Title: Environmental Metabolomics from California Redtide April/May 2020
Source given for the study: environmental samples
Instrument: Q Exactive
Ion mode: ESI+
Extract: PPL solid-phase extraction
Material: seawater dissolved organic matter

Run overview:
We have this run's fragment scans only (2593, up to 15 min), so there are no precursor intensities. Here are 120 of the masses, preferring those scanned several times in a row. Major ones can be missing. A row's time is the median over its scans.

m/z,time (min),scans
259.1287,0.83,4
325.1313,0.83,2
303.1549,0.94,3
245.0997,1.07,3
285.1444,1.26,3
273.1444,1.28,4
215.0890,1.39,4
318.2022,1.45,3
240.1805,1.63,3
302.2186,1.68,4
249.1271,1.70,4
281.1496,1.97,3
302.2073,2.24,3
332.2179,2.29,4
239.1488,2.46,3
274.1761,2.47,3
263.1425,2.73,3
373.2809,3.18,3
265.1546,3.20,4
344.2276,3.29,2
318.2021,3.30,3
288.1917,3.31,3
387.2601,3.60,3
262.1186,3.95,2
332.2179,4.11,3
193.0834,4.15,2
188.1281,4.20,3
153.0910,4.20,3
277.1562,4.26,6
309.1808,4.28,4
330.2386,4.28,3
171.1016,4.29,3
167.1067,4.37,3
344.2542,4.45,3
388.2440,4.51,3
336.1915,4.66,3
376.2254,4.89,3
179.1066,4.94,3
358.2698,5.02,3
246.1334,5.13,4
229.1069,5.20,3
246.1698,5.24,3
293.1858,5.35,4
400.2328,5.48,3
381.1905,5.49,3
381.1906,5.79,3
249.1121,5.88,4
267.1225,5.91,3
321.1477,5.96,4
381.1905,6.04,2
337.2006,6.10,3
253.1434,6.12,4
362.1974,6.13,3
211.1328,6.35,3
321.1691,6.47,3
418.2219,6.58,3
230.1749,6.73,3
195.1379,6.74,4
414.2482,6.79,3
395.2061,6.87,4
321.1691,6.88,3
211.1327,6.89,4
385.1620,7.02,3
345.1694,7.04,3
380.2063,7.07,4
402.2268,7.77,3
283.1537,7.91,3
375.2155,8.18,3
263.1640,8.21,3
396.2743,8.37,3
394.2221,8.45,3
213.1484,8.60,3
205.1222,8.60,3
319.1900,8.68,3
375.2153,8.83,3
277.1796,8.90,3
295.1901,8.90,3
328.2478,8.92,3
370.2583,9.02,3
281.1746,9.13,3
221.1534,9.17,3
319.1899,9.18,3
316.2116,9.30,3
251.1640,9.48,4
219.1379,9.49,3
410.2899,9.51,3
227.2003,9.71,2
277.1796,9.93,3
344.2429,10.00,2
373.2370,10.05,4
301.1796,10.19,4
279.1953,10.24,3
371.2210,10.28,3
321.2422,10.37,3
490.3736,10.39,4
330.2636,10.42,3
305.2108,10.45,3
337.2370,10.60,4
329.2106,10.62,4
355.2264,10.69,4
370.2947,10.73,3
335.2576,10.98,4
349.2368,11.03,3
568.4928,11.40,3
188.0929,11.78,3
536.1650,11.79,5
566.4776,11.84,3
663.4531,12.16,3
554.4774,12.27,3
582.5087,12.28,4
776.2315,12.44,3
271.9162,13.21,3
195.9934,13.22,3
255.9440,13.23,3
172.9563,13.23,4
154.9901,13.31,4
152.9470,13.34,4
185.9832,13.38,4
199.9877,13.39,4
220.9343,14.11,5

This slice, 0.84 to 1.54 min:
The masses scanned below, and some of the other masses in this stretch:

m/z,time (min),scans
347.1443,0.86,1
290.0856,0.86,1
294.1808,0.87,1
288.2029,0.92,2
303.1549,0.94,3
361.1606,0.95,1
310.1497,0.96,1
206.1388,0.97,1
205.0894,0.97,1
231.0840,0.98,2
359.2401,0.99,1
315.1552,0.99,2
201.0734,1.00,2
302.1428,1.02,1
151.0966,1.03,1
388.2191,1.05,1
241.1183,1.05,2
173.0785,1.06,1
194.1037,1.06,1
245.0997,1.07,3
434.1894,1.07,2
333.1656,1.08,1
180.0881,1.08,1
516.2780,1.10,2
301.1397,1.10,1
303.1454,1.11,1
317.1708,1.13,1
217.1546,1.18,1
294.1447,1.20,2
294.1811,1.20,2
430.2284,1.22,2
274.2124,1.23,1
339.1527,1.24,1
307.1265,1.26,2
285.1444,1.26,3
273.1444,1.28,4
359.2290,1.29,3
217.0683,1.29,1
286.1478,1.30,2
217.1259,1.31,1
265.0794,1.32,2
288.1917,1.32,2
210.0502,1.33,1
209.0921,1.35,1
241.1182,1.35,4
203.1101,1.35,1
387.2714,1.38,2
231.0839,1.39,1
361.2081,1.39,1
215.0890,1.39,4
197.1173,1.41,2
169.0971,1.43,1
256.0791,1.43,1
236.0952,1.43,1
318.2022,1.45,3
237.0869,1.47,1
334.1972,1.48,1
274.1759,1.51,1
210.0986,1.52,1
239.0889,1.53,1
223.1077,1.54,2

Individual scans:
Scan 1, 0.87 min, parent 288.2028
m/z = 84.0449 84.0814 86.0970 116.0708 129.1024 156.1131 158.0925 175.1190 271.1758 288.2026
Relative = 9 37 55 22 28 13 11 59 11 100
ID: [M+H]+ of C12H25N5O3. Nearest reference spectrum isoleucylarginine, CCC(C)C(N)C(=O)NC(CCCN=C(N)N)C(=O)O; the fit is partial, so an isomer is as likely. Class: Organic acids and derivatives / Carboxylic acids and derivatives.
Annotated peaks:
  84.0449 C4H6NO+
  84.0814 C5H10N+
  86.0970 C5H12N+
  116.0708 C5H10NO2+
  129.1024 C6H13N2O+
  156.1131 C7H14N3O+
  158.0925 C6H12N3O2+
  175.1190 C6H15N4O2+
  271.1758 C12H23N4O3+
  288.2026 C12H26N5O3+ (precursor)

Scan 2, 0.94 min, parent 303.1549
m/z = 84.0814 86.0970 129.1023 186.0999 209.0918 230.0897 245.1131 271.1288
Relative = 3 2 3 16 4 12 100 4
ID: Tentative composition C13H23N2O6+.
Possible structures for C13H22N2O6 [M+H]+ (probability):
  Palythinol, COC1=C(NCC(=O)O)CC(O)(CO)CC1=NC(C)CO 45%
  not listed 55%
Annotated peaks:
  230.0897 C9H14N2O5+•
  245.1131 C10H17N2O5+

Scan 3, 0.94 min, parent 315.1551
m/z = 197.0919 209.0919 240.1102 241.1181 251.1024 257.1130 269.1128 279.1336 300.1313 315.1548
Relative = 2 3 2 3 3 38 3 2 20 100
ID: Likely formula C14H22N2O6 ([M+H]+, ion C14H23N2O6+).
Annotated peaks:
  197.0919 C9H13N2O3+
  209.0919 C10H13N2O3+
  241.1181 C11H17N2O4+
  251.1024 C12H15N2O4+
  257.1130 C11H17N2O5+
  269.1128 C12H17N2O5+
  279.1336 C14H19N2O4+
  300.1313 C13H20N2O6+•
  315.1548 C14H23N2O6+ (precursor)

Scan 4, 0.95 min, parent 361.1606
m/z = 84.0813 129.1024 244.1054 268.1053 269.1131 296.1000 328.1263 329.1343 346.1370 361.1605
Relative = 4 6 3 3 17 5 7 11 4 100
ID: Likely formula C15H24N2O8 ([M+H]+, ion C15H25N2O8+). Likely class: Carboxylic acids and derivatives.
Annotated peaks:
  84.0813 C5H10N+
  129.1024 C6H13N2O+
  244.1054 C10H16N2O5+•
  268.1053 C12H16N2O5+•
  269.1131 C12H17N2O5+
  296.1000 C13H16N2O6+•
  328.1263 C14H20N2O7+•
  329.1343 C14H21N2O7+
  346.1370 C14H22N2O8+•
  361.1605 C15H25N2O8+ (precursor)

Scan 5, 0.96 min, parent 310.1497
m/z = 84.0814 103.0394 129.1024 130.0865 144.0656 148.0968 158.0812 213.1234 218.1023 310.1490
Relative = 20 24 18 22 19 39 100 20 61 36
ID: Mass differences fit C6H10O5 to 148.0968, C6H12O6 to 130.0865. Ranked ion formulas (unconfirmed): C12H24NO8+ 0.76. Under C12H24NO8+: fragments: 218.1023 C9H16NO5+, 158.0812 C7H12NO3+, 103.0394 C4H7O3+.

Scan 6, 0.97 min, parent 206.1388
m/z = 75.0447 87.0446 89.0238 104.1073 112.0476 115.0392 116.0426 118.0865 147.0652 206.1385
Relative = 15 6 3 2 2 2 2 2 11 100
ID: The ion is C9H20NO4+.
Annotated peaks:
  75.0447 C3H7O2+
  87.0446 C4H7O2+
  89.0238 C3H5O3+
  104.1073 C5H14NO+
  118.0865 C5H12NO2+
  147.0652 C6H11O4+
  206.1385 C9H20NO4+ (precursor)

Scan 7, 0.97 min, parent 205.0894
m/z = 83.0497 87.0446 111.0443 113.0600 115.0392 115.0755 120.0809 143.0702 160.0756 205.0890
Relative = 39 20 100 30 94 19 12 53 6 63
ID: Ranked ion formulas (unconfirmed): C9H17O3S+ 0.75. Under C9H17O3S+: fragment formulas: 143.0702 C7H11O3+, 115.0755 C6H11O2+, 115.0392 C5H7O3+, 113.0600 C6H9O2+, 111.0443 C6H7O2+, 87.0446 C4H7O2+, 83.0497 C5H7O+.

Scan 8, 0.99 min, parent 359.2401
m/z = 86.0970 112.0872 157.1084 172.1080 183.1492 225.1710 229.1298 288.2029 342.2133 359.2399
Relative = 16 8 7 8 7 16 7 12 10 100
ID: Likely formula C15H30N6O4 ([M+H]+, ion C15H31N6O4+).
Annotated peaks:
  86.0970 C5H12N+
  112.0872 C5H10N3+
  157.1084 C6H13N4O+
  172.1080 C7H14N3O2+
  183.1492 C10H19N2O+
  225.1710 C11H21N4O+
  229.1298 C9H17N4O3+
  288.2029 C12H26N5O3+
  342.2133 C15H28N5O4+
  359.2399 C15H31N6O4+ (precursor)

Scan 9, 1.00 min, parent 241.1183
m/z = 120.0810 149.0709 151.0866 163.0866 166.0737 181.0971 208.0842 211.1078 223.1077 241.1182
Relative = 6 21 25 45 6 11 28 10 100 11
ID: Likely formula C11H16N2O4 ([M+H]+, ion C11H17N2O4+). Likely class: Benzene and substituted derivatives.
Annotated peaks:
  120.0810 C8H10N+
  149.0709 C8H9N2O+
  151.0866 C8H11N2O+
  163.0866 C9H11N2O+
  181.0971 C9H13N2O2+
  208.0842 C10H12N2O3+•
  211.1078 C10H15N2O3+
  223.1077 C11H15N2O3+
  241.1182 C11H17N2O4+ (precursor)

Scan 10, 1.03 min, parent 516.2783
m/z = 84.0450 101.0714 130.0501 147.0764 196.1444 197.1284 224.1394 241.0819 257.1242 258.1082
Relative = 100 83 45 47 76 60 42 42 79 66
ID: Likely formula C21H37N7O8 ([M+H]+, ion C21H38N7O8+). Likely class: Polypeptides.
Annotated peaks:
  84.0450 C4H6NO+
  101.0714 C4H9N2O+
  130.0501 C5H8NO3+
  147.0764 C5H11N2O3+
  196.1444 C10H18N3O+
  197.1284 C10H17N2O2+
  224.1394 C11H18N3O2+
  241.0819 C10H13N2O5+
  258.1082 C10H16N3O5+

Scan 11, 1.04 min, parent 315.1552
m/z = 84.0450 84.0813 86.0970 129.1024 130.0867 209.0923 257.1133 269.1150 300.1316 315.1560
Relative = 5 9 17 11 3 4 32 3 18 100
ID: Likely formula C14H22N2O6 ([M+H]+, ion C14H23N2O6+). Likely class: Carboxylic acids and derivatives.
Annotated peaks:
  84.0450 C4H6NO+
  84.0813 C5H10N+
  86.0970 C5H12N+
  129.1024 C6H13N2O+
  130.0867 C6H12NO2+
  209.0923 C10H13N2O3+
  257.1133 C11H17N2O5+
  300.1316 C13H20N2O6+•
  315.1560 C14H23N2O6+ (precursor)

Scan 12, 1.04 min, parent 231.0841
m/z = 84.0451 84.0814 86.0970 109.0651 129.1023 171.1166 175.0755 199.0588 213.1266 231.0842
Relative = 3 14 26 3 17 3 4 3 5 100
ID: Mass differences fit CH4O to 199.0588. Small ions: 171.1166 C13H15+, 84.0814 C5H10N+.

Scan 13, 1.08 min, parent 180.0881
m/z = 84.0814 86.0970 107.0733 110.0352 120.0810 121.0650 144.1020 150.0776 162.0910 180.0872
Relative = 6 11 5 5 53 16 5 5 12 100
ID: Tentative composition C7H10N5O+. A better scan would help confirm this.

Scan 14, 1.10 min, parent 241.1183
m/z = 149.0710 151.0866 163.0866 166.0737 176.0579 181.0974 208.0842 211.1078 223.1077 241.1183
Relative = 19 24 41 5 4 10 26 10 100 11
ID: Likely formula C11H16N2O4 ([M+H]+, ion C11H17N2O4+).
Annotated peaks:
  149.0710 C8H9N2O+
  151.0866 C8H11N2O+
  163.0866 C9H11N2O+
  181.0974 C9H13N2O2+
  208.0842 C10H12N2O3+•
  211.1078 C10H15N2O3+
  223.1077 C11H15N2O3+
  241.1183 C11H17N2O4+ (precursor)

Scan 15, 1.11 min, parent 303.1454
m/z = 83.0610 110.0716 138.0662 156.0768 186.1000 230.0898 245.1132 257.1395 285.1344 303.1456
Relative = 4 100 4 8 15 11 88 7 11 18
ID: Likely formula C15H18N4O3 ([M+H]+, ion C15H19N4O3+). Likely class: Carboxylic acids and derivatives.
Possible structures for C15H18N4O3 [M+H]+ (probability):
  Histidinyl-Phenylalanine, NC(Cc1cnc[nH]1)C(=O)NC(Cc1ccccc1)C(=O)O 34%
  Phe-his, NC(Cc1ccccc1)C(=O)NC(Cc1cnc[nH]1)C(=O)O 4%
  not listed 62%
Annotated peaks:
  83.0610 C4H7N2+
  110.0716 C5H8N3+
  156.0768 C6H10N3O2+
  257.1395 C14H17N4O+
  285.1344 C15H17N4O2+
  303.1456 C15H19N4O3+ (precursor)

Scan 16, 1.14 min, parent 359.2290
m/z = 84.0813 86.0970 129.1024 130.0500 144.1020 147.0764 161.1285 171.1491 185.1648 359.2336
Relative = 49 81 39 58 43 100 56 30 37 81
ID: Small ions: 171.1491 C9H19N2O+, 161.1285 C7H17N2O2+, 147.0764 C5H11N2O3+, 144.1020 C7H14NO2+, 130.0500 C5H8NO3+, 129.1024 C6H13N2O+, 86.0970 C5H12N+, 84.0813 C5H10N+.

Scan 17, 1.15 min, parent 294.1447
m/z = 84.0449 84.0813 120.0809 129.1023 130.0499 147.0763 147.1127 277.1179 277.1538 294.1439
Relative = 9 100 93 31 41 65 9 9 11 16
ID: Formula C14H19N3O4, ion [M+H]+. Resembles Phe-Gln (NC(=O)CCC(NC(=O)C(N)Cc1ccccc1)C(=O)O) but not peak for peak; possibly an isomer. Class: Organic acids and derivatives / Carboxylic acids and derivatives.
Annotated peaks:
  84.0449 C4H6NO+
  84.0813 C5H10N+
  120.0809 C8H10N+
  129.1023 C6H13N2O+
  130.0499 C5H8NO3+
  147.0763 C5H11N2O3+
  147.1127 C6H15N2O2+
  277.1179 C14H17N2O4+
  294.1439 C14H20N3O4+ (precursor)

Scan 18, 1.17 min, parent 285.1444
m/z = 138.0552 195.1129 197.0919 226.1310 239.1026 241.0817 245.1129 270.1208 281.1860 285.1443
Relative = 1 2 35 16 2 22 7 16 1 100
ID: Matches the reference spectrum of Palythene. Formula C13H20N2O5, ion [M+H]+, structure O(C)C1=C(NC=CC)CC(O)(CO)CC1=NCC(=O)O. Alternative with the same formula: CCC=NC1=C(OC)C(=NCC(=O)O)CC(O)(CO)C1. (Organic acids and derivatives / Carboxylic acids and derivatives).
Annotated peaks:
  138.0552 C7H8NO2+
  195.1129 C10H15N2O2+
  197.0919 C9H13N2O3+
  226.1310 C11H18N2O3+•
  239.1026 C11H15N2O4+
  241.0817 C10H13N2O5+
  270.1208 C12H18N2O5+•
  285.1443 C13H21N2O5+ (precursor)

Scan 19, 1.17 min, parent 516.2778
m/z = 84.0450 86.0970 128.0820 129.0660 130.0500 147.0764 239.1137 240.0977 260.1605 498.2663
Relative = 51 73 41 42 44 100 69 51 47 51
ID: Likely formula C21H37N7O8 ([M+H]+, ion C21H38N7O8+). Likely class: Polypeptides.
Annotated peaks:
  84.0450 C4H6NO+
  86.0970 C5H12N+
  128.0820 C5H10N3O+
  129.0660 C5H9N2O2+
  130.0500 C5H8NO3+
  147.0764 C5H11N2O3+
  240.0977 C10H14N3O4+
  260.1605 C11H22N3O4+
  498.2663 C21H36N7O7+

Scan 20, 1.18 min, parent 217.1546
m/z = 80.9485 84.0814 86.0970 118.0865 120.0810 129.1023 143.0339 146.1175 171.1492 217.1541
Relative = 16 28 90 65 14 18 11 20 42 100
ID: Likely formula C10H20N2O3 ([M+H]+, ion C10H21N2O3+). Likely class: Carboxylic acids and derivatives.
Annotated peaks:
  84.0814 C5H10N+
  86.0970 C5H12N+
  118.0865 C5H12NO2+
  120.0810 C8H10N+
  129.1023 C6H13N2O+
  146.1175 C7H16NO2+
  171.1492 C9H19N2O+
  217.1541 C10H21N2O3+ (precursor)

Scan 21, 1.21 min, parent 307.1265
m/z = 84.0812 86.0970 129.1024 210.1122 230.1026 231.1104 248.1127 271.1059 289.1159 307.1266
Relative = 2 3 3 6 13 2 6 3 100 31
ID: Comes out with scan 18, and the two masses fit one molecule, C13H20N2O5, as [M+H]+ there and [M+Na]+ here. That would make the ion C13H20N2NaO5+.
Possible structures for C13H20N2O5 [M+Na]+ (probability):
  Palythene, CC=CNC1=C(OC)C(=NCC(=O)O)CC(O)(CO)C1 19%
  COC1=C(NCC(=O)O)CCCCCC1=NCC(=O)O 5%
  not listed 76%
Annotated peaks:
  210.1122 C11H16NO3+
  230.1026 C10H16NO5+
  289.1159 C13H18N2NaO4+
  307.1266 C13H20N2NaO5+ (precursor)

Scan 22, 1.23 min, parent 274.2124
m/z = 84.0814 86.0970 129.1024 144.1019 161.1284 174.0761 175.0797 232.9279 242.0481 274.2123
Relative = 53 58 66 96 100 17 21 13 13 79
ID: Likely formula C13H27N3O3 ([M+H]+, ion C13H28N3O3+). Likely class: Carboxylic acids and derivatives.
Annotated peaks:
  84.0814 C5H10N+
  86.0970 C5H12N+
  129.1024 C6H13N2O+
  144.1019 C7H14NO2+
  161.1284 C7H17N2O2+
  274.2123 C13H28N3O3+ (precursor)

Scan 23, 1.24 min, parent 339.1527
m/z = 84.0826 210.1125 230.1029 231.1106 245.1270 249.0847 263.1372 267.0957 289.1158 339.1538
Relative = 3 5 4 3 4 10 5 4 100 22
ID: Tentative composition C14H24N2NaO6+. This ion alone may not settle the call.
Annotated peaks:
  210.1125 C11H16NO3+
  230.1029 C10H16NO5+
  249.0847 C10H14N2NaO4+
  263.1372 C12H20N2NaO3+
  339.1538 C14H24N2NaO6+ (precursor)

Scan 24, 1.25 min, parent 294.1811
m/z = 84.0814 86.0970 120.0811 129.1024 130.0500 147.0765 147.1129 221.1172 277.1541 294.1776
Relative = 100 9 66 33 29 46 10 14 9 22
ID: Likely formula C15H23N3O3 ([M+H]+, ion C15H24N3O3+). Likely class: Carboxylic acids and derivatives.
Possible structures for C15H23N3O3 [M+H]+ (probability):
  phenylalanyllysine, NCCCCC(NC(=O)C(N)Cc1ccccc1)C(=O)O 39%
  Lysylphenylalanine, NCCCCC(N)C(=O)NC(Cc1ccccc1)C(=O)O 25%
  NC(CCCCNC(=O)C(N)Cc1ccccc1)C(=O)O 3%
  not listed 33%
Annotated peaks:
  84.0814 C5H10N+
  86.0970 C5H12N+
  120.0811 C8H10N+
  129.1024 C6H13N2O+
  130.0500 C5H8NO3+
  147.0765 C5H11N2O3+
  147.1129 C6H15N2O2+
  221.1172 C13H17O3+
  277.1541 C15H21N2O3+

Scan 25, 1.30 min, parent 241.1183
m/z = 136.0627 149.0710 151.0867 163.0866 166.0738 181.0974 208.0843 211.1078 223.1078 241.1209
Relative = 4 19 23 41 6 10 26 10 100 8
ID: Likely formula C11H16N2O4 ([M+H]+, ion C11H17N2O4+).
Annotated peaks:
  149.0710 C8H9N2O+
  151.0867 C8H11N2O+
  163.0866 C9H11N2O+
  181.0974 C9H13N2O2+
  208.0843 C10H12N2O3+•
  211.1078 C10H15N2O3+
  223.1078 C11H15N2O3+
  241.1209 C11H17N2O4+ (precursor)

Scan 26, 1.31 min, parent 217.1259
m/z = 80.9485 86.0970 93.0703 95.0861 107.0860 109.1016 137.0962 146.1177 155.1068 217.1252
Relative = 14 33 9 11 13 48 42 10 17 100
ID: Small ions: 155.1068 C9H15O2+, 109.1016 C8H13+, 95.0861 C7H11+.

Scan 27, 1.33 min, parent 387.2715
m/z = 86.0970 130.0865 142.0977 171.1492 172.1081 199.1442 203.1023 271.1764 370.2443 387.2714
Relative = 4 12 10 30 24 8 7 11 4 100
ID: Likely formula C17H34N6O4 ([M+H]+, ion C17H35N6O4+). Likely class: Polypeptides.
Possible structures for C17H34N6O4 [M+H]+ (probability):
  COC(=O)C(CCCN=C(N)N)NC(=O)C(NC(=O)C(N)C(C)C)C(C)C (in silico) 9%
  CC(C)C(N)C(=O)NC(C(=O)NC(CCCCN=C(N)N)C(=O)O)C(C)C (in silico) 3%
  not listed 88%
Annotated peaks:
  86.0970 C5H12N+
  130.0865 C6H12NO2+
  142.0977 C6H12N3O+
  171.1492 C9H19N2O+
  172.1081 C7H14N3O2+
  199.1442 C10H19N2O2+
  203.1023 C8H15N2O4+
  271.1764 C12H23N4O3+
  370.2443 C17H32N5O4+
  387.2714 C17H35N6O4+ (precursor)

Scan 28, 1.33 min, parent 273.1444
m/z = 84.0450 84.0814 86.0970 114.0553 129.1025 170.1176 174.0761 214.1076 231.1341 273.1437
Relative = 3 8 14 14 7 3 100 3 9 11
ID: Likely formula C12H20N2O5 ([M+H]+, ion C12H21N2O5+). Likely class: Carboxylic acids and derivatives.
Annotated peaks:
  84.0814 C5H10N+
  86.0970 C5H12N+
  114.0553 C5H8NO2+
  129.1025 C6H13N2O+
  174.0761 C7H12NO4+
  231.1341 C10H19N2O4+
  273.1437 C12H21N2O5+ (precursor)

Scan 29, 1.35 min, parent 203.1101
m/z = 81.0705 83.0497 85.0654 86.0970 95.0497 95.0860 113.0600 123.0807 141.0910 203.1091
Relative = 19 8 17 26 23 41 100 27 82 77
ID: Small ions: 141.0910 C8H13O2+, 113.0600 C6H9O2+, 95.0860 C7H11+, 85.0654 C5H9O+, 83.0497 C5H7O+, 81.0705 C6H9+.

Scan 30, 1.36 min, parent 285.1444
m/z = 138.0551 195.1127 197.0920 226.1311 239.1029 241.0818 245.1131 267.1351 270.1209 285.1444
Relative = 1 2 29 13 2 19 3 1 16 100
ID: Palythene, C13H20N2O5, [M+H]+, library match (level 2). SMILES CC=CNC1=C(OC)C(=NCC(=O)O)CC(O)(CO)C1 The spectrum does not separate it from CCC=NC1=C(OC)C(=NCC(=O)O)CC(O)(CO)C1. (Organic acids and derivatives / Carboxylic acids and derivatives).
Annotated peaks:
  138.0551 C7H8NO2+
  195.1127 C10H15N2O2+
  197.0920 C9H13N2O3+
  226.1311 C11H18N2O3+•
  239.1029 C11H15N2O4+
  241.0818 C10H13N2O5+
  267.1351 C13H19N2O4+
  270.1209 C12H18N2O5+•
  285.1444 C13H21N2O5+ (precursor)

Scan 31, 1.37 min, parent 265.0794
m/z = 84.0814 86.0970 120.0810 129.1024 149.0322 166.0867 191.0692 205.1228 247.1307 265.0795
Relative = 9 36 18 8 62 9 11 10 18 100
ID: Likely formula C10H14N2O5 ([M+Na]+, ion C10H14N2NaO5+).
Possible structures for C10H14N2O5 [M+Na]+ (probability):
  Thymidine, Cc1cn(C2CC(O)C(CO)O2)c(=O)[nH]c1=O 34%
  5-Methyl-3-deoxyuridine, Cc1cn(C2OC(CO)CC2O)c(=O)[nH]c1=O 6%
  not listed 60%
Annotated peaks:
  84.0814 C5H10N+
  86.0970 C5H12N+
  120.0810 C8H10N+
  129.1024 C6H13N2O+
  149.0322 C5H6N2NaO2+
  166.0867 C9H12NO2+
  265.0795 C10H14N2NaO5+ (precursor)

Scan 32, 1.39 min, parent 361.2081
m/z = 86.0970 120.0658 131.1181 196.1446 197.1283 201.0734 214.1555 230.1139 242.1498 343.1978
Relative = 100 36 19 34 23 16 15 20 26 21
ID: Likely formula C15H28N4O6 ([M+H]+, ion C15H29N4O6+).
Possible structures for C15H28N4O6 [M+H]+ (probability):
  Gln-Leu-Thr, CC(C)CC(NC(=O)C(N)CCC(N)=O)C(=O)NC(C(=O)O)C(C)O 11%
  Gln-Ile-Thr, CCC(C)C(NC(=O)C(N)CCC(N)=O)C(=O)NC(C(=O)O)C(C)O 8%
  not listed 81%
Annotated peaks:
  86.0970 C5H12N+
  120.0658 C4H10NO3+
  131.1181 C6H15N2O+
  196.1446 C10H18N3O+
  197.1283 C10H17N2O2+
  214.1555 C10H20N3O2+
  230.1139 C9H16N3O4+
  242.1498 C11H20N3O3+
  343.1978 C15H27N4O5+

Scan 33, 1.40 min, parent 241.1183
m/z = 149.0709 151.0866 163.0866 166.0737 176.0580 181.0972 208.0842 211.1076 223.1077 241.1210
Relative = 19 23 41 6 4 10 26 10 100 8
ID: Likely formula C11H16N2O4 ([M+H]+, ion C11H17N2O4+).
Annotated peaks:
  149.0709 C8H9N2O+
  151.0866 C8H11N2O+
  163.0866 C9H11N2O+
  181.0972 C9H13N2O2+
  208.0842 C10H12N2O3+•
  211.1076 C10H15N2O3+
  223.1077 C11H15N2O3+
  241.1210 C11H17N2O4+ (precursor)

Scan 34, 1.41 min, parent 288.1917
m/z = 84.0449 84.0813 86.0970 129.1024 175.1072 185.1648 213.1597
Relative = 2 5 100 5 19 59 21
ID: Likely formula C13H25N3O4 ([M+H]+, ion C13H26N3O4+). Likely class: Polypeptides.
Annotated peaks:
  84.0813 C5H10N+
  86.0970 C5H12N+
  129.1024 C6H13N2O+
  175.1072 C7H15N2O3+
  185.1648 C10H21N2O+
  213.1597 C11H21N2O2+

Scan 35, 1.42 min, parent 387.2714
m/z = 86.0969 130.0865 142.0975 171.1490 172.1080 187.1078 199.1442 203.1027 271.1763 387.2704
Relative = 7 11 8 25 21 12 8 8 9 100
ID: Likely formula C17H34N6O4 ([M+H]+, ion C17H35N6O4+). Likely class: Polypeptides.
Possible structures for C17H34N6O4 [M+H]+ (probability):
  COC(=O)C(CCCN=C(N)N)NC(=O)C(NC(=O)C(N)C(C)C)C(C)C (in silico) 9%
  CC(C)C(N)C(=O)NC(C(=O)NC(CCCCN=C(N)N)C(=O)O)C(C)C (in silico) 3%
  not listed 88%
Annotated peaks:
  86.0969 C5H12N+
  130.0865 C6H12NO2+
  142.0975 C6H12N3O+
  171.1490 C9H19N2O+
  172.1080 C7H14N3O2+
  187.1078 C8H15N2O3+
  199.1442 C10H19N2O2+
  203.1027 C8H15N2O4+
  271.1763 C12H23N4O3+
  387.2704 C17H35N6O4+ (precursor)

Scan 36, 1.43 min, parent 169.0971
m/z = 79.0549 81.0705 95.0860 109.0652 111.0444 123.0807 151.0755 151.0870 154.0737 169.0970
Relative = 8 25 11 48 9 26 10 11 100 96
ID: Likely formula C8H12N2O2 ([M+H]+, ion C8H13N2O2+).
Annotated peaks:
  79.0549 C6H7+
  81.0705 C6H9+
  95.0860 C7H11+
  109.0652 C7H9O+
  111.0444 C6H7O2+
  151.0870 C8H11N2O+
  154.0737 C7H10N2O2+•
  169.0970 C8H13N2O2+ (precursor)

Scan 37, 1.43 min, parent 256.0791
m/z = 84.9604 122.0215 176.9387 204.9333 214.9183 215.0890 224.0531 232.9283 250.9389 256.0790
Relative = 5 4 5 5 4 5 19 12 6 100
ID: Tentative composition C9H15NNaO6+. This ion alone may not settle the call.

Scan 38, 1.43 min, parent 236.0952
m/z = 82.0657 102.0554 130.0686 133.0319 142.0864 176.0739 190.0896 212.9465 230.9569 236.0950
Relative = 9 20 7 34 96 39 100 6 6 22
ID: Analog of N-lactoyl-Methionine (CSCCC(NC(=O)C(C)O)C(=O)O); mass difference +14.0157, +CH2. 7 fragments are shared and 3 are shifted. Formula C9H17NO4S, [M+H]+. Treat the relationship as a lead only.
Annotated peaks:
  82.0657 C5H8N+
  102.0554 C4H8NO2+
  130.0686 C6H12NS+
  133.0319 C5H9O2S+
  142.0864 C7H12NO2+
  176.0739 C7H14NO2S+
  190.0896 C8H16NO2S+
  236.0950 C9H18NO4S+ (precursor)

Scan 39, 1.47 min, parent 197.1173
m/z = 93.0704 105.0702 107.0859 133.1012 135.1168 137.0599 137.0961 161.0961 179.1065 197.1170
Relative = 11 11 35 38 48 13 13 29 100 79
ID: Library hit: Loliolide; C11H16O3; [M+H]+; CC1(C)CC(O)CC2(C)OC(=O)C=C12. Class: Organoheterocyclic compounds > Benzofurans.
Annotated peaks:
  93.0704 C7H9+
  105.0702 C8H9+
  107.0859 C8H11+
  135.1168 C10H15+
  137.0599 C8H9O2+
  137.0961 C9H13O+
  161.0961 C11H13O+
  179.1065 C11H15O2+
  197.1170 C11H17O3+ (precursor)

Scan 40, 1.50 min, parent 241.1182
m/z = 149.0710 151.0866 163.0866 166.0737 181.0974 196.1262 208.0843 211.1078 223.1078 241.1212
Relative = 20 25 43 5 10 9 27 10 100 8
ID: Likely formula C11H16N2O4 ([M+H]+, ion C11H17N2O4+).
Annotated peaks:
  149.0710 C8H9N2O+
  151.0866 C8H11N2O+
  163.0866 C9H11N2O+
  181.0974 C9H13N2O2+
  208.0843 C10H12N2O3+•
  211.1078 C10H15N2O3+
  223.1078 C11H15N2O3+
  241.1212 C11H17N2O4+ (precursor)

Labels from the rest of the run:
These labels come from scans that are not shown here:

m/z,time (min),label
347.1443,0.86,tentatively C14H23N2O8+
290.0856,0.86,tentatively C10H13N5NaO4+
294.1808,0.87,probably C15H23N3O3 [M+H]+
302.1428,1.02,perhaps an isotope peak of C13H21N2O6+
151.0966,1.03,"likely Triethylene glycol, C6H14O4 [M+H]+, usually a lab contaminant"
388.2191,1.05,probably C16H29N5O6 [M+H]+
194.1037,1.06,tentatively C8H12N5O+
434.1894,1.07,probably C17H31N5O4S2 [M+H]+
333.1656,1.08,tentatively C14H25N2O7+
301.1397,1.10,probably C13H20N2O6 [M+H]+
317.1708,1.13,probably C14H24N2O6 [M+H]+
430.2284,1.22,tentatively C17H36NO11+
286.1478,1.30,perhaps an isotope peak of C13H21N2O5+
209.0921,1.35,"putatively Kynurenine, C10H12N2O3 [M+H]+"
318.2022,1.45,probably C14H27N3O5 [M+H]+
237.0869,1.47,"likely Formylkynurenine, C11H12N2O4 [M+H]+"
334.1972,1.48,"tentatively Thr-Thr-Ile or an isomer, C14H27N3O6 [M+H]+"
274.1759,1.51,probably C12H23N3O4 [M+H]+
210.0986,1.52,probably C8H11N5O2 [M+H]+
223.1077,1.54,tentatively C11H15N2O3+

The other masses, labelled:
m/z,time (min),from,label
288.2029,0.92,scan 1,"tentatively isoleucylarginine or an isomer, C12H25N5O3 [M+H]+"
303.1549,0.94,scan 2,tentatively C13H23N2O6+
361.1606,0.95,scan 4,probably C15H24N2O8 [M+H]+
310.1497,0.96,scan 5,not assigned
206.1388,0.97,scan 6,C9H20NO4+
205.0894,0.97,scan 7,not assigned
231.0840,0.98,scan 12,not assigned
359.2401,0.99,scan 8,probably C15H30N6O4 [M+H]+
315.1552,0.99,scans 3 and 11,probably C14H22N2O6 [M+H]+
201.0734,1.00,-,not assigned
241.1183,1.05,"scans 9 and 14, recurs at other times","probably C11H16N2O4 [M+H]+ (perhaps background, or a peak's tail)"
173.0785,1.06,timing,"probably [M+Na]+ of the molecule that gives 151.0966 (likely Triethylene glycol), usually a lab contaminant"
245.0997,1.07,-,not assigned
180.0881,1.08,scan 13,tentatively C7H10N5O+
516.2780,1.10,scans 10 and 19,probably C21H37N7O8 [M+H]+
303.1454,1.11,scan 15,probably C15H18N4O3 [M+H]+
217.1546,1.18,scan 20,probably C10H20N2O3 [M+H]+
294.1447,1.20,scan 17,"tentatively Phe-Gln or an isomer, C14H19N3O4 [M+H]+"
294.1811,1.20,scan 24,probably C15H23N3O3 [M+H]+
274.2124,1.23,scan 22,probably C13H27N3O3 [M+H]+
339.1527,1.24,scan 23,tentatively C14H24N2NaO6+
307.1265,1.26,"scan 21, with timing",probably [M+Na]+ of the molecule that gives 285.1444 (putatively Palythene or an isomer)
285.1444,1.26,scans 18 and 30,"putatively Palythene or an isomer, C13H20N2O5 [M+H]+"
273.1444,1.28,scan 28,probably C12H20N2O5 [M+H]+
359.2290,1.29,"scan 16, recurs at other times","not assigned (perhaps background, or a peak's tail)"
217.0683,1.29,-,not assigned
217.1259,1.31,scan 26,not assigned
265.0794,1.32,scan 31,probably C10H14N2O5 [M+Na]+
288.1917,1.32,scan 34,probably C13H25N3O4 [M+H]+
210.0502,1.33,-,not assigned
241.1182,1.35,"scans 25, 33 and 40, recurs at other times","probably C11H16N2O4 [M+H]+ (perhaps background, or a peak's tail)"
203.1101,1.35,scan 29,not assigned
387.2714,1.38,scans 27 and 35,probably C17H34N6O4 [M+H]+
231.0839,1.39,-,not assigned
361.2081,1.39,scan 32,probably C15H28N4O6 [M+H]+
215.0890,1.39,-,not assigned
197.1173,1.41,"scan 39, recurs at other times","putatively Loliolide, C11H16O3 [M+H]+ (perhaps background, or a peak's tail)"
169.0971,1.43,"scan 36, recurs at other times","probably C8H12N2O2 [M+H]+ (perhaps background, or a peak's tail)"
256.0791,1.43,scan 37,tentatively C9H15NNaO6+
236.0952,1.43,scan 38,probably C9H17NO4S [M+H]+
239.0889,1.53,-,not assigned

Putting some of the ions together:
- At 1.03 min, 2 masses probably come from one molecule, likely Triethylene glycol (C6H14O4), usually a lab contaminant: 151.0966 [M+H]+ and 173.0785 [M+Na]+.
- At 1.26 min, 2 masses probably come from one molecule, putatively Palythene or an isomer (C13H20N2O5): 285.1444 [M+H]+ and 307.1265 [M+Na]+.